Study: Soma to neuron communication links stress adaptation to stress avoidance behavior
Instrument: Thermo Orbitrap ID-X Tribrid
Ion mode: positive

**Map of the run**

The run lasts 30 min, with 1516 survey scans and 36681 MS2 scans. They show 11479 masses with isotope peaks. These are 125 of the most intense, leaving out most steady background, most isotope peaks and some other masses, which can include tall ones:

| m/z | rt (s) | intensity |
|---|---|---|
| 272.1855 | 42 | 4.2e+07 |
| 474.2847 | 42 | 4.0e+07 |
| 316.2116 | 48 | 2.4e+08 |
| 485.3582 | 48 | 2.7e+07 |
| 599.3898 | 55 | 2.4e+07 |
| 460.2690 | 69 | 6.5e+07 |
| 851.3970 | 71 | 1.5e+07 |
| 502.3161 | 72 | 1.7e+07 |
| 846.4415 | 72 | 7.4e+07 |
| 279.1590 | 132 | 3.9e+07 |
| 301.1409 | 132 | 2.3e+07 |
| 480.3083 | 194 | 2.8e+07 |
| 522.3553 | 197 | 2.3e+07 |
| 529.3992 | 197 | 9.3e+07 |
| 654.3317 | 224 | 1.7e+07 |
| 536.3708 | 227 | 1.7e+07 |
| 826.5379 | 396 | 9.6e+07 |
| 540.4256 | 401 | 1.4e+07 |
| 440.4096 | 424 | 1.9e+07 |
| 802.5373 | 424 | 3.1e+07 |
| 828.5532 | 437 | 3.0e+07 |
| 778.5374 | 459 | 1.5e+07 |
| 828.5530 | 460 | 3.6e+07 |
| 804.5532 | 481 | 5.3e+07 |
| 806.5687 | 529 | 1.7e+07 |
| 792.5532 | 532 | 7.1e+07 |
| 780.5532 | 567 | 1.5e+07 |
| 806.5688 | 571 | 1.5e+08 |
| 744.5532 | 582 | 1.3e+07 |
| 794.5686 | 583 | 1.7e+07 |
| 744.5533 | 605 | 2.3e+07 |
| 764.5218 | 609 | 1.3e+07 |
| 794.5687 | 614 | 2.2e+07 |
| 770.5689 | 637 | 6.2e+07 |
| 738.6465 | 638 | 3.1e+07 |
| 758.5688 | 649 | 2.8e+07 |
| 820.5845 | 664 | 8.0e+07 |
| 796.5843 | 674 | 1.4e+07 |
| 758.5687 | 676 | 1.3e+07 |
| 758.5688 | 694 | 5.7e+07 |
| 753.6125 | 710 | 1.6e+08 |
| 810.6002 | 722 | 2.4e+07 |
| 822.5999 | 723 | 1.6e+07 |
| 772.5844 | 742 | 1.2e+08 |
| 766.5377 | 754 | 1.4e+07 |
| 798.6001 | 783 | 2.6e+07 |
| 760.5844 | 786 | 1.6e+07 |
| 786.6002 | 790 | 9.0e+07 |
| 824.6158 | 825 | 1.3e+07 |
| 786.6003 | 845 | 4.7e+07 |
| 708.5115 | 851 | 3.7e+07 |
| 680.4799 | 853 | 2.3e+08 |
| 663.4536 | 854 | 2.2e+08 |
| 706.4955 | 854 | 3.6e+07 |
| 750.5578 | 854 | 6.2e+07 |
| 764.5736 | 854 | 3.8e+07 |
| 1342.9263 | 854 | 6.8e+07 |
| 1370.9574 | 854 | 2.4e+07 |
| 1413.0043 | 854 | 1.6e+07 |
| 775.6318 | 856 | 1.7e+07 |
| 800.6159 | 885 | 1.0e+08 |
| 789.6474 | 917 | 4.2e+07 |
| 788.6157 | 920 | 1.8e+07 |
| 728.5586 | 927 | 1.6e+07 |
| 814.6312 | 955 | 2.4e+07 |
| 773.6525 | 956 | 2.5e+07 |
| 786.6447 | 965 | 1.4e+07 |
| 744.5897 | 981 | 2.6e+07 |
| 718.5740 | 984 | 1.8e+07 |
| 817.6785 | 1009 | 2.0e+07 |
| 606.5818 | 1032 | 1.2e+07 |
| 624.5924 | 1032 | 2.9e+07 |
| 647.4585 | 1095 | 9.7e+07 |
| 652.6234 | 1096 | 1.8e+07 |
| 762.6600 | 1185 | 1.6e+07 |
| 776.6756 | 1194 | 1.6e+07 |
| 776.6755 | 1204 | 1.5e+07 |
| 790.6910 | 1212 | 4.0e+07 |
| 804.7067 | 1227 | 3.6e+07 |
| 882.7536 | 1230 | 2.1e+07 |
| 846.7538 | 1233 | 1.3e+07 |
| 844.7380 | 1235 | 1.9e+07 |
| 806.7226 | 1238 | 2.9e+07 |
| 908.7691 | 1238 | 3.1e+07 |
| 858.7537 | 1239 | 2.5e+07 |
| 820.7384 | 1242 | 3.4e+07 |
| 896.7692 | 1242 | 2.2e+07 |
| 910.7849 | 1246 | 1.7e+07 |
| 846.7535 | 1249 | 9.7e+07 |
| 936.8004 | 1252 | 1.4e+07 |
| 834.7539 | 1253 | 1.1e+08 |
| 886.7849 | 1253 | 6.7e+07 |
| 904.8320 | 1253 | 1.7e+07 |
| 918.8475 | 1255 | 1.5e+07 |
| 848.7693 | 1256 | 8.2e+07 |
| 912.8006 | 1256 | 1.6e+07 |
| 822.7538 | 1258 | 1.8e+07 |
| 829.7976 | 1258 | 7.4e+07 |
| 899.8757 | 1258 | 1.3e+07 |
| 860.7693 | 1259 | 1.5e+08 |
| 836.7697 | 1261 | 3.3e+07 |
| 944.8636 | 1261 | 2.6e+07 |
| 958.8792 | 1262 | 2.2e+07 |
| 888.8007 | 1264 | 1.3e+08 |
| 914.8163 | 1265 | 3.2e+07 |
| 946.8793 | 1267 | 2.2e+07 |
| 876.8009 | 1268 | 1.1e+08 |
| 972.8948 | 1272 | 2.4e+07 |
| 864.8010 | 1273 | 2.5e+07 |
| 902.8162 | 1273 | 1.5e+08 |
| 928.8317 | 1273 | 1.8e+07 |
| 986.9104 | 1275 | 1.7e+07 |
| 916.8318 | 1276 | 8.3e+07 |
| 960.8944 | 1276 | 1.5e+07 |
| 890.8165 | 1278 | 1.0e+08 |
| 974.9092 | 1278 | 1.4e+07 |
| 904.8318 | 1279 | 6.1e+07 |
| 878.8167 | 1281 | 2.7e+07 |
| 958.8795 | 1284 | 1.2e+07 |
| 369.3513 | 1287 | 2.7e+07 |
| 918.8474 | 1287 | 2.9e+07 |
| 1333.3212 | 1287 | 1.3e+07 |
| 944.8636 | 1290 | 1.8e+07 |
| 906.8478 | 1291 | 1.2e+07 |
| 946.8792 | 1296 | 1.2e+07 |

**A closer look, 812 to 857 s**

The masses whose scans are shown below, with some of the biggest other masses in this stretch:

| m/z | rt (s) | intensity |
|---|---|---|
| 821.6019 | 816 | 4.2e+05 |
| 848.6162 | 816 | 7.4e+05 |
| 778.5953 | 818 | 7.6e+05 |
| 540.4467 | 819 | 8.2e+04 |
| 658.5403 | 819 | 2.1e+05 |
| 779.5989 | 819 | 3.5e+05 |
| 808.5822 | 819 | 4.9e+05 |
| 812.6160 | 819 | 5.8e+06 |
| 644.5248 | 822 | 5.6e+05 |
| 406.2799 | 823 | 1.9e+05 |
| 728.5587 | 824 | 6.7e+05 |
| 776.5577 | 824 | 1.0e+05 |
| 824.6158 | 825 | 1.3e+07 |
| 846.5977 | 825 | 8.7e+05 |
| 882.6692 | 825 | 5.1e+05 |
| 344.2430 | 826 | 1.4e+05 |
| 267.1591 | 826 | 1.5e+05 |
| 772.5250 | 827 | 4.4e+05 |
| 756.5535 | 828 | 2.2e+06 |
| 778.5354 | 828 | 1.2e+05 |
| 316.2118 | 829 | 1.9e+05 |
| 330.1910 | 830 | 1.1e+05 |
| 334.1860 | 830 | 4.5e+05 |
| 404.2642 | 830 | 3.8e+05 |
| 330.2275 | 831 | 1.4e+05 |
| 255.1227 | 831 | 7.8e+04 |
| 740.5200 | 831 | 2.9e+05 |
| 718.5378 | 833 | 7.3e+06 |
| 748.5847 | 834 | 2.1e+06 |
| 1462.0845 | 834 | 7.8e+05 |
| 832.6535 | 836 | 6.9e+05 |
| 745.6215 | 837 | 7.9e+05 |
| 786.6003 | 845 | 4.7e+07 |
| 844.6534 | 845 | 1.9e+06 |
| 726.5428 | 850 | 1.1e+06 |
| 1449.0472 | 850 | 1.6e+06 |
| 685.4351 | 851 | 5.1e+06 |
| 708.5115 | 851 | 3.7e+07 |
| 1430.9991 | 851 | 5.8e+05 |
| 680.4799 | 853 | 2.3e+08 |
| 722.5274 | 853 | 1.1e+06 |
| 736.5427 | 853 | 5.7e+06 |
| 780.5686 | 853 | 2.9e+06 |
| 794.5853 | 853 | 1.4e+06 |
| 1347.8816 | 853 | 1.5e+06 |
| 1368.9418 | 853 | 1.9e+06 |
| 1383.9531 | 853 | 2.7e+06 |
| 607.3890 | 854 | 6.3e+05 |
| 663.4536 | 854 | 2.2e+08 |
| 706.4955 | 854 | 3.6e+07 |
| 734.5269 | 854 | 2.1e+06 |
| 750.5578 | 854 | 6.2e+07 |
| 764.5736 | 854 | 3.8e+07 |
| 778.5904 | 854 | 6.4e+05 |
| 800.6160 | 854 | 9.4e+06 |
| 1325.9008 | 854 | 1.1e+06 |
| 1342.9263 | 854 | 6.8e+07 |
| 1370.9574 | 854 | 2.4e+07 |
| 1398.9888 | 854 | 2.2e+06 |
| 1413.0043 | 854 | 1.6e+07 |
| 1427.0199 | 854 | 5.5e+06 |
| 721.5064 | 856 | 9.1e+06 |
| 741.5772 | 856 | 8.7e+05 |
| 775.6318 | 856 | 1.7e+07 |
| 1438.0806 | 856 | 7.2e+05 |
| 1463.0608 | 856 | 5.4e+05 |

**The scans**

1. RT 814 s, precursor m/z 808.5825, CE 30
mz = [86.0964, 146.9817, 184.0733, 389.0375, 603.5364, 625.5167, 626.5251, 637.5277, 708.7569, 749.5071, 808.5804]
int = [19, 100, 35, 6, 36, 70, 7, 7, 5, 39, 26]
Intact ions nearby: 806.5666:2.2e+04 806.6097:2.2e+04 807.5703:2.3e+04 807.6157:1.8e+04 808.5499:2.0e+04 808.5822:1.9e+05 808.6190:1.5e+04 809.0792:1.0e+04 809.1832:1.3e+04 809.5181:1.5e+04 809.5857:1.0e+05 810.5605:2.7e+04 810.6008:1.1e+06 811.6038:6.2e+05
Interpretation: Ion C44H84NNaO8P+, likely [M+Na]+ of C44H84NO8P; structure open. Likely class: Glycerophospholipids.
Peak assignments: 808.5804: C44H84NNaO8P+ precursor; 749.5071: C41H75NaO8P+; 637.5277: C37H75NaO4P+; 603.5364: C42H69NO+•; 146.9817: C2H5NaO4P+; 86.0964: C5H12N+

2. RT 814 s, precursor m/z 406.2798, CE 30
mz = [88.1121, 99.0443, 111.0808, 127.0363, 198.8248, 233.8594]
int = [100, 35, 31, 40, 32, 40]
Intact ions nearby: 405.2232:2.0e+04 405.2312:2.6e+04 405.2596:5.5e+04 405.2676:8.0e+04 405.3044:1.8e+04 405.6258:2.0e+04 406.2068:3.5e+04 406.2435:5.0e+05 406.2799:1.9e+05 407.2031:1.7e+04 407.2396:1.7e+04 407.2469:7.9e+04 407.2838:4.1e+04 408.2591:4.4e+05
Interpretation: Ion formula probably C20H40NO7+. A better scan would help confirm this. The spectrum may be mixed.
Peak assignments: 111.0808: C7H11O+; 99.0443: C5H7O2+; 88.1121: C5H14N+

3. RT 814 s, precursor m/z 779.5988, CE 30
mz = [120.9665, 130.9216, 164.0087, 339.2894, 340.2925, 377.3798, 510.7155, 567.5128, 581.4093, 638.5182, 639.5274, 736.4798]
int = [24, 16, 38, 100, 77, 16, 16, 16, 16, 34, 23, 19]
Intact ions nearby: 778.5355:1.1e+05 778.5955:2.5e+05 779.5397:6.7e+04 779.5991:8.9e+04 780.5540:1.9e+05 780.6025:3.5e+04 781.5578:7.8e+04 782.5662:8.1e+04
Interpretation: Ion formula probably C42H85NO9P+. The selected precursor is its M+1 isotope peak.

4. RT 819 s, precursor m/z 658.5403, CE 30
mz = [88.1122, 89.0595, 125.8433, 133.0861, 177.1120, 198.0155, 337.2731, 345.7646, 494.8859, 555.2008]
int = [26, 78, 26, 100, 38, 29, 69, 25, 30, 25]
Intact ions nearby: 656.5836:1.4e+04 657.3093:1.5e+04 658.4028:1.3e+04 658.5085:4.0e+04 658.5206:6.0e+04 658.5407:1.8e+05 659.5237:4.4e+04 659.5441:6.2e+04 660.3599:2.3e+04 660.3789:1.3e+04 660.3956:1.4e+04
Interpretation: The ion is C41H72NO5+. Likely class: Glycerolipids.
Peak assignments: 337.2731: C21H37O3+

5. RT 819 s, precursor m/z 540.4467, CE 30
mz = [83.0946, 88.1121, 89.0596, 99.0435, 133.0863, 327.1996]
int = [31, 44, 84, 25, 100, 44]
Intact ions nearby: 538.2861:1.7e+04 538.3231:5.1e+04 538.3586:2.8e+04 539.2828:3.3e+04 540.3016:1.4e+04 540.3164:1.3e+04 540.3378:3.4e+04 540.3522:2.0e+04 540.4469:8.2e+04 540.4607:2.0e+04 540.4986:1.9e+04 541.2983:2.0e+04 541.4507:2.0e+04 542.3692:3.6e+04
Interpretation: The ion is C28H62NO8+. Likely class: Organooxygen compounds.
Peak assignments: 99.0435: C5H7O2+

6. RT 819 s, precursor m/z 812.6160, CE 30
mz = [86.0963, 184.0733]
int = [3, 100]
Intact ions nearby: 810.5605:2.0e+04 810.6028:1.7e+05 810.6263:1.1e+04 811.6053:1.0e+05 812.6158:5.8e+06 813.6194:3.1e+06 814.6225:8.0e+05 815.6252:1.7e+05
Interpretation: [M+H]+ of PC 38:3, C46H86NO8P.
Peak assignments: 184.0733: C5H15NO4P+

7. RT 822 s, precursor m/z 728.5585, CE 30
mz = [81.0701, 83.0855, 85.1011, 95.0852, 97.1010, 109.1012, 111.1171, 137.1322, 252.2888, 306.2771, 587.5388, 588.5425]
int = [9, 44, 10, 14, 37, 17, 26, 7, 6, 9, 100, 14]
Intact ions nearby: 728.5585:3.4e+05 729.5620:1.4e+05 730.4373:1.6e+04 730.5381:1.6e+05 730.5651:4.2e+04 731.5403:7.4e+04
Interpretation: The ion is C41H79NO7P+. Likely class: Glycerophospholipids.
Peak assignments: 587.5388: C39H71O3+; 137.1322: C10H17+; 111.1171: C8H15+; 109.1012: C8H13+; 97.1010: C7H13+; 95.0852: C7H11+; 85.1011: C6H13+; 83.0855: C6H11+; 81.0701: C6H9+

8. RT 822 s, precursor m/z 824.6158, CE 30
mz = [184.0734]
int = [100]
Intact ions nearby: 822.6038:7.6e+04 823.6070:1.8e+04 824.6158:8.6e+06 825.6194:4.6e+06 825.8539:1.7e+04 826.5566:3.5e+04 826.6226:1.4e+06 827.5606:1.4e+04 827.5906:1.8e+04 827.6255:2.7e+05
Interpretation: Ion C47H87NO8P+, likely [M+H]+ of C47H86NO8P; structure open. Likely class: Glycerophospholipids.
Peak assignments: 184.0734: C5H15NO4P+

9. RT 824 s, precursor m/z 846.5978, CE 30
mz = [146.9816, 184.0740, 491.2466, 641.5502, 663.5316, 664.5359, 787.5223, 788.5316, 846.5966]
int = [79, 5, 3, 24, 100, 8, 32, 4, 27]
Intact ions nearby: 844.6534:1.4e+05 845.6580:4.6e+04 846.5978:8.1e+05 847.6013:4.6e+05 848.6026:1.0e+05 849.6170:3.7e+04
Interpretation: Elutes with scan 8, and together they fit one molecule, C47H86NO8P, as [M+H]+ there and [M+Na]+ here. So this ion is probably C47H86NNaO8P+.
Peak assignments: 846.5966: C47H86NNaO8P+ precursor; 787.5223: C44H77NaO8P+; 641.5502: C42H73O4+; 184.0740: C5H15NO4P+; 146.9816: C2H5NaO4P+

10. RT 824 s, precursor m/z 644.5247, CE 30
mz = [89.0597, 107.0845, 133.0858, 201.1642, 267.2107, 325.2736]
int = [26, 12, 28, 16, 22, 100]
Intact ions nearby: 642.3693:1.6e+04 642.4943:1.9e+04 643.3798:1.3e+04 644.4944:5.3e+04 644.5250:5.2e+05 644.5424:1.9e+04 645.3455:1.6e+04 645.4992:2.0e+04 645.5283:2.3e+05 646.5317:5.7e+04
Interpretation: Ion formula probably C40H70NO5+.
Peak assignments: 325.2736: C20H37O3+; 267.2107: C20H27+; 201.1642: C15H21+; 107.0845: C8H11+

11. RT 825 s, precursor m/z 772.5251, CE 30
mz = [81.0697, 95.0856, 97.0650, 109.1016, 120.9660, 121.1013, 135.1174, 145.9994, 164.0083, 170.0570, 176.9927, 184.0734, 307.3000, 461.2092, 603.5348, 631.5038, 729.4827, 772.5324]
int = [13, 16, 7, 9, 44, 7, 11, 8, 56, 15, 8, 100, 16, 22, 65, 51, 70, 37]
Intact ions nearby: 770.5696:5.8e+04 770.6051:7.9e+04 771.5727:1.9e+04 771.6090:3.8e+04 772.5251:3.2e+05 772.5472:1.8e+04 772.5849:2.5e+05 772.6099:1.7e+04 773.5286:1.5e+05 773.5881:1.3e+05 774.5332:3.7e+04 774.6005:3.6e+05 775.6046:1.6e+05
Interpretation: The ion is C43H76NNaO7P+. Likely class: Glycerophospholipids. Another ion of the same compound would help confirm this.
Peak assignments: 772.5324: C43H76NNaO7P+ precursor; 729.4827: C41H71NaO7P+; 631.5038: C41H68NaO3+; 603.5348: C39H71O4+; 307.3000: C21H39O+; 176.9927: C3H7NaO5P+; 164.0083: C2H8NNaO4P+; 145.9994: C4H5NO3P+; 135.1174: C10H15+; 121.1013: C9H13+; 109.1016: C8H13+; 97.0650: C6H9O+; 95.0856: C7H11+; 81.0697: C6H9+

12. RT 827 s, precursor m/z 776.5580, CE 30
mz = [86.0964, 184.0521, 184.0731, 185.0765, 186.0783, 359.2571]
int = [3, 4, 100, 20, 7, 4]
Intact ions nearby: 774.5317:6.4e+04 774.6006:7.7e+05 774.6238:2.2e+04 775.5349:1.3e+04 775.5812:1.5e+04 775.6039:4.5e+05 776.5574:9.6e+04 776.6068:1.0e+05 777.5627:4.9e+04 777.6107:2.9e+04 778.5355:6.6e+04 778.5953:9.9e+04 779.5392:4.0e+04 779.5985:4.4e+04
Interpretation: The ion is C45H79NO7P+. Likely class: Glycerophospholipids.
Peak assignments: 184.0731: C5H15NO4P+

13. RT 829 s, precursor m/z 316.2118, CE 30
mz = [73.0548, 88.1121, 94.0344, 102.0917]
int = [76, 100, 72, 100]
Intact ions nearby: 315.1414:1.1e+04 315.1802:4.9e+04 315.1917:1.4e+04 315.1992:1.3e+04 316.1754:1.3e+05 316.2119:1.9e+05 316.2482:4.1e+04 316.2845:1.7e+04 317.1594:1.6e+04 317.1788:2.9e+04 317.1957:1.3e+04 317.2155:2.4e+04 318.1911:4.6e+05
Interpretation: The ion is C16H30NO5+.
Peak assignments: 102.0917: C5H12NO+; 88.1121: C5H14N+

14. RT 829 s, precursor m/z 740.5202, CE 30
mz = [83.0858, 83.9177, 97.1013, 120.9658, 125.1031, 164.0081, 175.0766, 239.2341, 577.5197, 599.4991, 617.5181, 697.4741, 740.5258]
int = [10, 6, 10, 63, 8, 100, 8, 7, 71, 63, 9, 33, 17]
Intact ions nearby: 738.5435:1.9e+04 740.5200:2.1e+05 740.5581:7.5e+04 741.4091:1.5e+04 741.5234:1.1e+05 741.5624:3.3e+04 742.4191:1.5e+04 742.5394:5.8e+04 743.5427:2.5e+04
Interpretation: Ion C39H76NNaO8P+, likely [M+Na]+ of C39H76NO8P; structure open. Likely class: Glycerophospholipids.
Peak assignments: 740.5258: C39H76NNaO8P+ precursor; 599.4991: C37H68NaO4+; 577.5197: C37H69O4+; 164.0081: C2H8NNaO4P+; 97.1013: C7H13+; 83.0858: C6H11+

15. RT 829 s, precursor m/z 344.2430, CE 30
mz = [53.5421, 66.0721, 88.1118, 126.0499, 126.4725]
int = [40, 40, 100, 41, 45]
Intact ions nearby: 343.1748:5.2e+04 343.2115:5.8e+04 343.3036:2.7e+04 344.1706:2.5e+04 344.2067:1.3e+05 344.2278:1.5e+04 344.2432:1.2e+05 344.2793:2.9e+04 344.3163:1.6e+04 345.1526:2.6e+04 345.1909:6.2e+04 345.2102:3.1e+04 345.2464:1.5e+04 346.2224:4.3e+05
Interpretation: Ion formula probably C18H34NO5+. A better scan would help confirm this. Some main peaks are unassigned, so the spectrum may be mixed. The spectrum may be mixed.

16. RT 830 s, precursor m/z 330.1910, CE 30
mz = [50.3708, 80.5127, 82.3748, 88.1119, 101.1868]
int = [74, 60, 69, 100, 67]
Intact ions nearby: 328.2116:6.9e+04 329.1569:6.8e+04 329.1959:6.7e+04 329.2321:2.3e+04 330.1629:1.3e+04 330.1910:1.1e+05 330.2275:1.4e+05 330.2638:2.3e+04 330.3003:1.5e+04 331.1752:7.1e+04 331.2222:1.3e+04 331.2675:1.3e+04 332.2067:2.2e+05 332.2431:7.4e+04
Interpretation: Ion formula probably C16H28NO6+. A better scan would help confirm this. Some main peaks are unassigned, so the spectrum may be mixed. The spectrum may be mixed.

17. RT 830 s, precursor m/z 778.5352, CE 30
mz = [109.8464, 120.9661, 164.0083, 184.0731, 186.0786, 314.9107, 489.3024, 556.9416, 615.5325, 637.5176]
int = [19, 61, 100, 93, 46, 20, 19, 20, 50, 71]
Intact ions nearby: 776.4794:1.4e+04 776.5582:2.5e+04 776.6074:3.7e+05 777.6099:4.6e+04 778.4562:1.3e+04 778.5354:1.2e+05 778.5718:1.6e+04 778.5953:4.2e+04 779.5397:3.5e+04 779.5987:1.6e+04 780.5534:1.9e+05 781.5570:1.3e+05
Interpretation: The ion is C42H78NNaO8P+. Likely class: Glycerophospholipids.
Peak assignments: 164.0083: C2H8NNaO4P+

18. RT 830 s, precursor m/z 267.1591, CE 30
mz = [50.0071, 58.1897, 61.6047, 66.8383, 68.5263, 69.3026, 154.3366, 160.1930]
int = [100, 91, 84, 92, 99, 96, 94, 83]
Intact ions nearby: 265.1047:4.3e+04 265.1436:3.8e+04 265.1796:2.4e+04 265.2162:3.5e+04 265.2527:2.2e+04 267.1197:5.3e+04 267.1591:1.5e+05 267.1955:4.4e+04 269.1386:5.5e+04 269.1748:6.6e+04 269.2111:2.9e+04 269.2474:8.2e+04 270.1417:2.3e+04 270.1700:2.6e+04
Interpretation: The ion is C15H23O4+. A better scan would help confirm this. Some main peaks are unassigned, so the spectrum may be mixed.

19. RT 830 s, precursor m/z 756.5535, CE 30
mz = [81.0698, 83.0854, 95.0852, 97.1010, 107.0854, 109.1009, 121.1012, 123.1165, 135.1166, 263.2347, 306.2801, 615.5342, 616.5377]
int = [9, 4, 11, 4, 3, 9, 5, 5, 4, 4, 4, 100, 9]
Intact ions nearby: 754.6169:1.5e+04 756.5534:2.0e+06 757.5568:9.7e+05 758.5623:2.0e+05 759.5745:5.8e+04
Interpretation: Fragments are those of a phosphatidylethanolamine. Mass fits PE 37:3, C42H78NO8P, as [M+H]+.
Peak assignments: 615.5342: C40H71O4+; 123.1165: C9H15+; 121.1012: C9H13+; 109.1009: C8H13+; 97.1010: C7H13+; 95.0852: C7H11+; 83.0854: C6H11+; 81.0698: C6H9+

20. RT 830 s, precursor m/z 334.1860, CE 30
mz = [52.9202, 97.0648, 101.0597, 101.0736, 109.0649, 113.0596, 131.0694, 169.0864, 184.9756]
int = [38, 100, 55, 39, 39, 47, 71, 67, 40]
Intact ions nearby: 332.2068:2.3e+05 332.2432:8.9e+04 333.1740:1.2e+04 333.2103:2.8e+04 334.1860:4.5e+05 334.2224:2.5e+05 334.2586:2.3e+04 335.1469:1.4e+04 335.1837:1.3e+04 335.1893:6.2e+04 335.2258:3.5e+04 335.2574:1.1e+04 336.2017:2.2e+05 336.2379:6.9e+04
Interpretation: Ion C15H28NO7+, likely [M+NH4]+ of C15H24O7; structure open.
Peak assignments: 169.0864: C9H13O3+; 131.0694: C6H11O3+; 113.0596: C6H9O2+; 109.0649: C7H9O+; 101.0597: C5H9O2+; 97.0648: C6H9O+

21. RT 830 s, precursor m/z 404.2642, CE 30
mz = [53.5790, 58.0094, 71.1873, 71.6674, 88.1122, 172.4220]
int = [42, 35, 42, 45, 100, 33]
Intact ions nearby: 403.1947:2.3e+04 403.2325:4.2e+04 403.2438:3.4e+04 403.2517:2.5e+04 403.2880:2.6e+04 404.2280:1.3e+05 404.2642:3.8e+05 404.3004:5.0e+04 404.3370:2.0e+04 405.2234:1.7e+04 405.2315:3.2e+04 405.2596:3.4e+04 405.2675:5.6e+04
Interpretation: Ion formula probably C20H38NO7+. A better scan would help confirm this. Some main peaks are unassigned, so the spectrum may be mixed.

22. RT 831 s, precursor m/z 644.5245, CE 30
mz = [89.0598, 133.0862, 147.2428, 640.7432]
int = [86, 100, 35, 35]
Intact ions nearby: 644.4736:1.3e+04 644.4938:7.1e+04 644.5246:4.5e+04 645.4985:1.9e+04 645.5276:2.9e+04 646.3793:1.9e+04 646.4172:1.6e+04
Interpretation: Ion formula probably C40H70NO5+. The spectrum may be mixed.

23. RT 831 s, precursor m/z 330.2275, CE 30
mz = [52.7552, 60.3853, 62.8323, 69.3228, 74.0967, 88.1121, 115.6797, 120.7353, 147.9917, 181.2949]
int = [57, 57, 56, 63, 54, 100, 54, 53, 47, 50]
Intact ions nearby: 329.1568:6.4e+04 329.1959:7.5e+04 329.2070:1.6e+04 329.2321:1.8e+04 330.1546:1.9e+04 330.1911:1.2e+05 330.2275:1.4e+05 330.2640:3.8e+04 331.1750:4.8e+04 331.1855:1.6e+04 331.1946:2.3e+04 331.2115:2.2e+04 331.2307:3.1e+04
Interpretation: The ion is C17H32NO5+. A better scan would help confirm this. Some main peaks are unassigned, so the spectrum may be mixed. The spectrum may be mixed.

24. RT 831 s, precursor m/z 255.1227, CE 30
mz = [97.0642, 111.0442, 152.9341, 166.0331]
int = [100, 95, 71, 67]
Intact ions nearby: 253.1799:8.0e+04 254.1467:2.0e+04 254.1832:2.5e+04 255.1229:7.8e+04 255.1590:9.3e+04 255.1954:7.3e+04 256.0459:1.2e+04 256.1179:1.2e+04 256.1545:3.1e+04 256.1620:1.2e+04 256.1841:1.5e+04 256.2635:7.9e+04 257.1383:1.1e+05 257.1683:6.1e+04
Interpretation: Ion formula probably C13H19O5+. A better scan would help confirm this. The spectrum may be mixed.
Peak assignments: 111.0442: C6H7O2+; 97.0642: C6H9O+

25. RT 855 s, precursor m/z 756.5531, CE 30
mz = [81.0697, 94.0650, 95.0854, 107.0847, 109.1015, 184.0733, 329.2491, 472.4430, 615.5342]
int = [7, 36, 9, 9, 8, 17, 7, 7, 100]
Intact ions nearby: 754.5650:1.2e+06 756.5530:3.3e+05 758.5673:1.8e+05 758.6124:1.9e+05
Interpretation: The ion is C42H79NO8P+. Likely class: Glycerophospholipids.
Peak assignments: 615.5342: C40H71O4+; 184.0733: C5H15NO4P+; 109.1015: C8H13+; 107.0847: C8H11+; 95.0854: C7H11+; 94.0650: C6H8N+; 81.0697: C6H9+

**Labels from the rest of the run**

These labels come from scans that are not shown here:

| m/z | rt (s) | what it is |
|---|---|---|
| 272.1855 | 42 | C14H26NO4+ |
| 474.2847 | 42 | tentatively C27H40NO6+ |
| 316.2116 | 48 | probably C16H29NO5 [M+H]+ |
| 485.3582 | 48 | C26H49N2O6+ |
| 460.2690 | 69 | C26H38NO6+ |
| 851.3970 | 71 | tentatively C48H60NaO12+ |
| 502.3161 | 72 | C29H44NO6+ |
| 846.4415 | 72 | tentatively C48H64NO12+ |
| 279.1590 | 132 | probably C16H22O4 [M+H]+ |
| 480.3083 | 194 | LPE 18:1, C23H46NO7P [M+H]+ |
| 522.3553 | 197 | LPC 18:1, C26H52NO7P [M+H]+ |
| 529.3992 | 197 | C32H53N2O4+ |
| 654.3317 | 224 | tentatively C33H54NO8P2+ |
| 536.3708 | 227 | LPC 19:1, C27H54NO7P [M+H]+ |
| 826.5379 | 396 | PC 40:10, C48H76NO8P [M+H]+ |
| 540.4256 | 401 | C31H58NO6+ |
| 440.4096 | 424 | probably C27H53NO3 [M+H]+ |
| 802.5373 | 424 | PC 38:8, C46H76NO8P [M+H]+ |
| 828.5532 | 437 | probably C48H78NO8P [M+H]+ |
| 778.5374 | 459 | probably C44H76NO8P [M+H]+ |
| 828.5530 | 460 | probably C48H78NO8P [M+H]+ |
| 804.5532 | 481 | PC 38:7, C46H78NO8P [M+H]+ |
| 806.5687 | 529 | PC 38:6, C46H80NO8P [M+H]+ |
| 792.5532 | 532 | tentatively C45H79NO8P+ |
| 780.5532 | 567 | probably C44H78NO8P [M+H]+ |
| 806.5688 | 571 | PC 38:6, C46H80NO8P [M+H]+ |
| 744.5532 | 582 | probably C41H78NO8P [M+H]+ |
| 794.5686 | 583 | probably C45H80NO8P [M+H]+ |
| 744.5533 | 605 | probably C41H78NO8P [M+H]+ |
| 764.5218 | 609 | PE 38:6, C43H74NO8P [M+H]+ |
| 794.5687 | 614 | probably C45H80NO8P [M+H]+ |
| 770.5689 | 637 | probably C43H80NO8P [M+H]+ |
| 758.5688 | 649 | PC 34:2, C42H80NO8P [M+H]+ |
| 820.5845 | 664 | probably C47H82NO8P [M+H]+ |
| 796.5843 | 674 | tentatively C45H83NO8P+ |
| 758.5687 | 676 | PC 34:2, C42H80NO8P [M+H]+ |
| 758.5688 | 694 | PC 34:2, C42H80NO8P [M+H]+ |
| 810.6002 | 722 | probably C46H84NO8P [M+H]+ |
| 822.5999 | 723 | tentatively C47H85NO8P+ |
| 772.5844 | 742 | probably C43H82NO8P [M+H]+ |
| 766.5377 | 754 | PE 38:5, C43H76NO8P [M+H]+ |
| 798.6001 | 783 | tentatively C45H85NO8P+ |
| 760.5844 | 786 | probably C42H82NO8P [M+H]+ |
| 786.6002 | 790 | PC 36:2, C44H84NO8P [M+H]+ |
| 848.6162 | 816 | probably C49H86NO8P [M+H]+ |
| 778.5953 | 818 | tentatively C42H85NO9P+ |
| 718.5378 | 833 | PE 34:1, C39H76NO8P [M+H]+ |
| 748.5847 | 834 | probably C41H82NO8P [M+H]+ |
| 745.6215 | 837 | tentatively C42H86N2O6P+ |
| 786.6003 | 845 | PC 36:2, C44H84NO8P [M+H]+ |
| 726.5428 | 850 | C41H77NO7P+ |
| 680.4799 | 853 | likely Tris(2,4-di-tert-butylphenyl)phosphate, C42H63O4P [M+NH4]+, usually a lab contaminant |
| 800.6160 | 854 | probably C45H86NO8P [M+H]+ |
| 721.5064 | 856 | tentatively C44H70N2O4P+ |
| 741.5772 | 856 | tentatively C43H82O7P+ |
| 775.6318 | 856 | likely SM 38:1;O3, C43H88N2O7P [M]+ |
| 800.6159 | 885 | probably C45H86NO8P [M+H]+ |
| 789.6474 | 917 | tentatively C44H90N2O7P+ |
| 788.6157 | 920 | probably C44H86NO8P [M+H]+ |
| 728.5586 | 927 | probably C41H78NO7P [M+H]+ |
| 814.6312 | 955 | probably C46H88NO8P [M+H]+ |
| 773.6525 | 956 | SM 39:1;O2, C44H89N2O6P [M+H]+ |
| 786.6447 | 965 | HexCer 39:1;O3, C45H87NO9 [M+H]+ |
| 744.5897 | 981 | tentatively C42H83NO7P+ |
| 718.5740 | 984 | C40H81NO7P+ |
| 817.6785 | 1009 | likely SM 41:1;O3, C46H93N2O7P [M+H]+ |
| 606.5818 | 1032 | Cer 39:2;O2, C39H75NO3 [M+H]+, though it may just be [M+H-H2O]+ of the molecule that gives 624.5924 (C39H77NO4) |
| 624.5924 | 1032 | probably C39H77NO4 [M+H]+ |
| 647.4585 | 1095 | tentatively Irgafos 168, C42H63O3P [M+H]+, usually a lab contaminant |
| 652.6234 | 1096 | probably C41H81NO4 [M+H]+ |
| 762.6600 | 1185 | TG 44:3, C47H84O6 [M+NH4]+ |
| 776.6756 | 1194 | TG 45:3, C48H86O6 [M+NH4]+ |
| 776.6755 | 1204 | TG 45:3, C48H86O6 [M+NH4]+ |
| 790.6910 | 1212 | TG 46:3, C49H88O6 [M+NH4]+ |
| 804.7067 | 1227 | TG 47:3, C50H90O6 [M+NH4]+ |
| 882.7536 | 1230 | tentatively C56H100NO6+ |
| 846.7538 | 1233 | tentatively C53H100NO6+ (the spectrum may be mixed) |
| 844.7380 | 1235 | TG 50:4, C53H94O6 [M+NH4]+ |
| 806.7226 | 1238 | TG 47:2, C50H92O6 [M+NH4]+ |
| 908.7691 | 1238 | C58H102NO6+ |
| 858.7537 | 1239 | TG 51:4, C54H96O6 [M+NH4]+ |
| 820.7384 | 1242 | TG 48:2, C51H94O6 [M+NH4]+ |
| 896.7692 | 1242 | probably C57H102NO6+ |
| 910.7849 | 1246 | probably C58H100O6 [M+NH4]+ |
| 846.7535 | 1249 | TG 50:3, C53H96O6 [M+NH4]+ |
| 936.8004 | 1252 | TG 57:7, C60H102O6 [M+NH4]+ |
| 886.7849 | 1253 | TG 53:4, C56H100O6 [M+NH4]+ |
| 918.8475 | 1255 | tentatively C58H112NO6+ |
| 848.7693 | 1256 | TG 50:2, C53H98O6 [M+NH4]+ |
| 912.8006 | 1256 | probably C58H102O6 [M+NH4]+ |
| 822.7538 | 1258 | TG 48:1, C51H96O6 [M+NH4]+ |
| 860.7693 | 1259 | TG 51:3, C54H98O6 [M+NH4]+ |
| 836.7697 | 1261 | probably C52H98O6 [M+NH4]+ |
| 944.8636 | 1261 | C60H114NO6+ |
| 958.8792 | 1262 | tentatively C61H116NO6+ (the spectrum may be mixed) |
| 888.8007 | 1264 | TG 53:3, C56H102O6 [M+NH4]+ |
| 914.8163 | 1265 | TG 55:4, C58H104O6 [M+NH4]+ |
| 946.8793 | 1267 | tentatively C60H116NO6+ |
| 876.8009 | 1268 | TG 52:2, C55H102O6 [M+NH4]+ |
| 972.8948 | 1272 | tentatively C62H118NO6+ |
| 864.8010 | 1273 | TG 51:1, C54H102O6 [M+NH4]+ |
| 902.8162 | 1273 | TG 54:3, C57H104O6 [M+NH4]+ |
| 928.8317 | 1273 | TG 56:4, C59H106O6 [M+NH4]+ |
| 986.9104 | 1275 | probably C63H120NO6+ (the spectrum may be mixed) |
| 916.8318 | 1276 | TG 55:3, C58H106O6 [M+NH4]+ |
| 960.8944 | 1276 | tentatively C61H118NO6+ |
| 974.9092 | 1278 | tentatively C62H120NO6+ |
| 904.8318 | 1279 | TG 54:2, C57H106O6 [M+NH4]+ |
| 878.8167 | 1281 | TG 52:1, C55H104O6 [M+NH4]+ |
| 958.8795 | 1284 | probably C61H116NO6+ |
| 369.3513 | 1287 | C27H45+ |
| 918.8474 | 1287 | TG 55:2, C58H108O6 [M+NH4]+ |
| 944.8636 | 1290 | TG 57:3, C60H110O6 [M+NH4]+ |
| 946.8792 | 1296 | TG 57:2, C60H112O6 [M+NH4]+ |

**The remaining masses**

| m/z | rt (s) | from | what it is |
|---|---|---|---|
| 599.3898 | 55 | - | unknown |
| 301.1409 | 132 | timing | probably [M+Na]+ of the molecule that gives 279.1590 (C16H22O4) |
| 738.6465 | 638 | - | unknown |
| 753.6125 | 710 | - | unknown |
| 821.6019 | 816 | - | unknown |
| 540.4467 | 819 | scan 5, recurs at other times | C28H62NO8+ (perhaps background, or a peak's tail) |
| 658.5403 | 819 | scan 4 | C41H72NO5+ |
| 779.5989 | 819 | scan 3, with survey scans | probably an isotope peak of 778.5953 |
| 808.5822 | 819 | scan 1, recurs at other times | probably C44H84NO8P [M+Na]+ (perhaps background, or a peak's tail) |
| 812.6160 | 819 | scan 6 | PC 38:3, C46H86NO8P [M+H]+ |
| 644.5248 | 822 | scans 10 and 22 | tentatively C40H70NO5+ |
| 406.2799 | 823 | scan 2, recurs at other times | tentatively C20H40NO7+ (the spectrum may be mixed) (perhaps background, or a peak's tail) |
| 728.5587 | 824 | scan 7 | C41H79NO7P+ |
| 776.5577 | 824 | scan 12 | C45H79NO7P+ |
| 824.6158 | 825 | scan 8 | probably C47H86NO8P [M+H]+ |
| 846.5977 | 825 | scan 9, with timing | probably [M+Na]+ of the molecule that gives 824.6158 (C47H86NO8P) |
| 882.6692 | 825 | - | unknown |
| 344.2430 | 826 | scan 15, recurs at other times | tentatively C18H34NO5+ (the spectrum may be mixed) (perhaps background, or a peak's tail) |
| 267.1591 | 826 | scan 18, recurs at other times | probably C15H23O4+ (the spectrum may be mixed) (perhaps background, or a peak's tail) |
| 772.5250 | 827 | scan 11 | probably C43H76NNaO7P+ |
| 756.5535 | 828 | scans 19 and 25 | PE 37:3, C42H78NO8P [M+H]+ |
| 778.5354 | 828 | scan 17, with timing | probably [M+Na]+ of the molecule that gives 756.5535 (PE 37:3) |
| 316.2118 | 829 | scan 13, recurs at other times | C16H30NO5+ (perhaps background, or a peak's tail) |
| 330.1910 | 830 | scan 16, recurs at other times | tentatively C16H28NO6+ (the spectrum may be mixed) (perhaps background, or a peak's tail) |
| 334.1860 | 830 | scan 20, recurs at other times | probably C15H24O7 [M+NH4]+ (perhaps background, or a peak's tail) |
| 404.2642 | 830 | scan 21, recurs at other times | tentatively C20H38NO7+ (the spectrum may be mixed) (perhaps background, or a peak's tail) |
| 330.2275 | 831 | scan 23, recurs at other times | probably C17H32NO5+ (the spectrum may be mixed) (perhaps background, or a peak's tail) |
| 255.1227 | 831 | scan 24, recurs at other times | tentatively C13H19O5+ (the spectrum may be mixed) (perhaps background, or a peak's tail) |
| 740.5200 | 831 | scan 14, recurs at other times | probably C39H76NO8P [M+Na]+ (perhaps background, or a peak's tail) |
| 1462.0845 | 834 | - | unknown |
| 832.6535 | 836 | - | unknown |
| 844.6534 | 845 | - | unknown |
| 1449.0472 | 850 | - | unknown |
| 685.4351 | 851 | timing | probably [M+Na]+ of the molecule that gives 680.4799 (likely Tris(2,4-di-tert-butylphenyl)phosphate), usually a lab contaminant |
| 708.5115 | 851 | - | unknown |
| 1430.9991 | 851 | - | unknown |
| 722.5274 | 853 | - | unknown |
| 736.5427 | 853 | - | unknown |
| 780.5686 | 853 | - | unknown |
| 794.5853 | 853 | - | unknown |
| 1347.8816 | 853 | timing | probably [2M+Na]+ of the molecule that gives 680.4799 (likely Tris(2,4-di-tert-butylphenyl)phosphate), usually a lab contaminant |
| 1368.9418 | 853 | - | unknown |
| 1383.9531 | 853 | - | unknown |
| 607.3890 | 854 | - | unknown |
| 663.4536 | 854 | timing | probably [M+H]+ of the molecule that gives 680.4799 (likely Tris(2,4-di-tert-butylphenyl)phosphate), usually a lab contaminant |
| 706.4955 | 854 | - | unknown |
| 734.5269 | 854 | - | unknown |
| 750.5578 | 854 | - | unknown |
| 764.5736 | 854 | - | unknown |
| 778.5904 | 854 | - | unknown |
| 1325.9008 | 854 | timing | probably [2M+H]+ of the molecule that gives 680.4799 (likely Tris(2,4-di-tert-butylphenyl)phosphate), usually a lab contaminant |
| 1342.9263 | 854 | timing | probably [2M+NH4]+ of the molecule that gives 680.4799 (likely Tris(2,4-di-tert-butylphenyl)phosphate), usually a lab contaminant |
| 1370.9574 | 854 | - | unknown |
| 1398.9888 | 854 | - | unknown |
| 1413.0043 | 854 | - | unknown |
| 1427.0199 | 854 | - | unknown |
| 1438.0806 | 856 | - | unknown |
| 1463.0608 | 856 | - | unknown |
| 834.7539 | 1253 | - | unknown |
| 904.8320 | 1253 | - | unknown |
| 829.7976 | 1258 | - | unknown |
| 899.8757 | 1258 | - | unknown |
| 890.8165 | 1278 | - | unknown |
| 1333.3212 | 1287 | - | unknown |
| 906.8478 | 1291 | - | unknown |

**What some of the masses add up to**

- At 132 s, 2 masses probably come from one molecule, C16H22O4: 279.1590 [M+H]+ and 301.1409 [M+Na]+.
- At 825 s, 2 masses probably come from one molecule, C47H86NO8P: 824.6158 [M+H]+ and 846.5977 [M+Na]+.
- At 828 s, 2 masses probably come from one molecule, PE 37:3 (C42H78NO8P): 756.5535 [M+H]+ and 778.5354 [M+Na]+.
- At 853 s, 6 masses probably come from one molecule, likely Tris(2,4-di-tert-butylphenyl)phosphate (C42H63O4P), usually a lab contaminant: 680.4799 [M+NH4]+, 663.4536 [M+H]+, 685.4351 [M+Na]+, 1325.9008 [2M+H]+, 1347.8816 [2M+Na]+ and 1342.9263 [2M+NH4]+.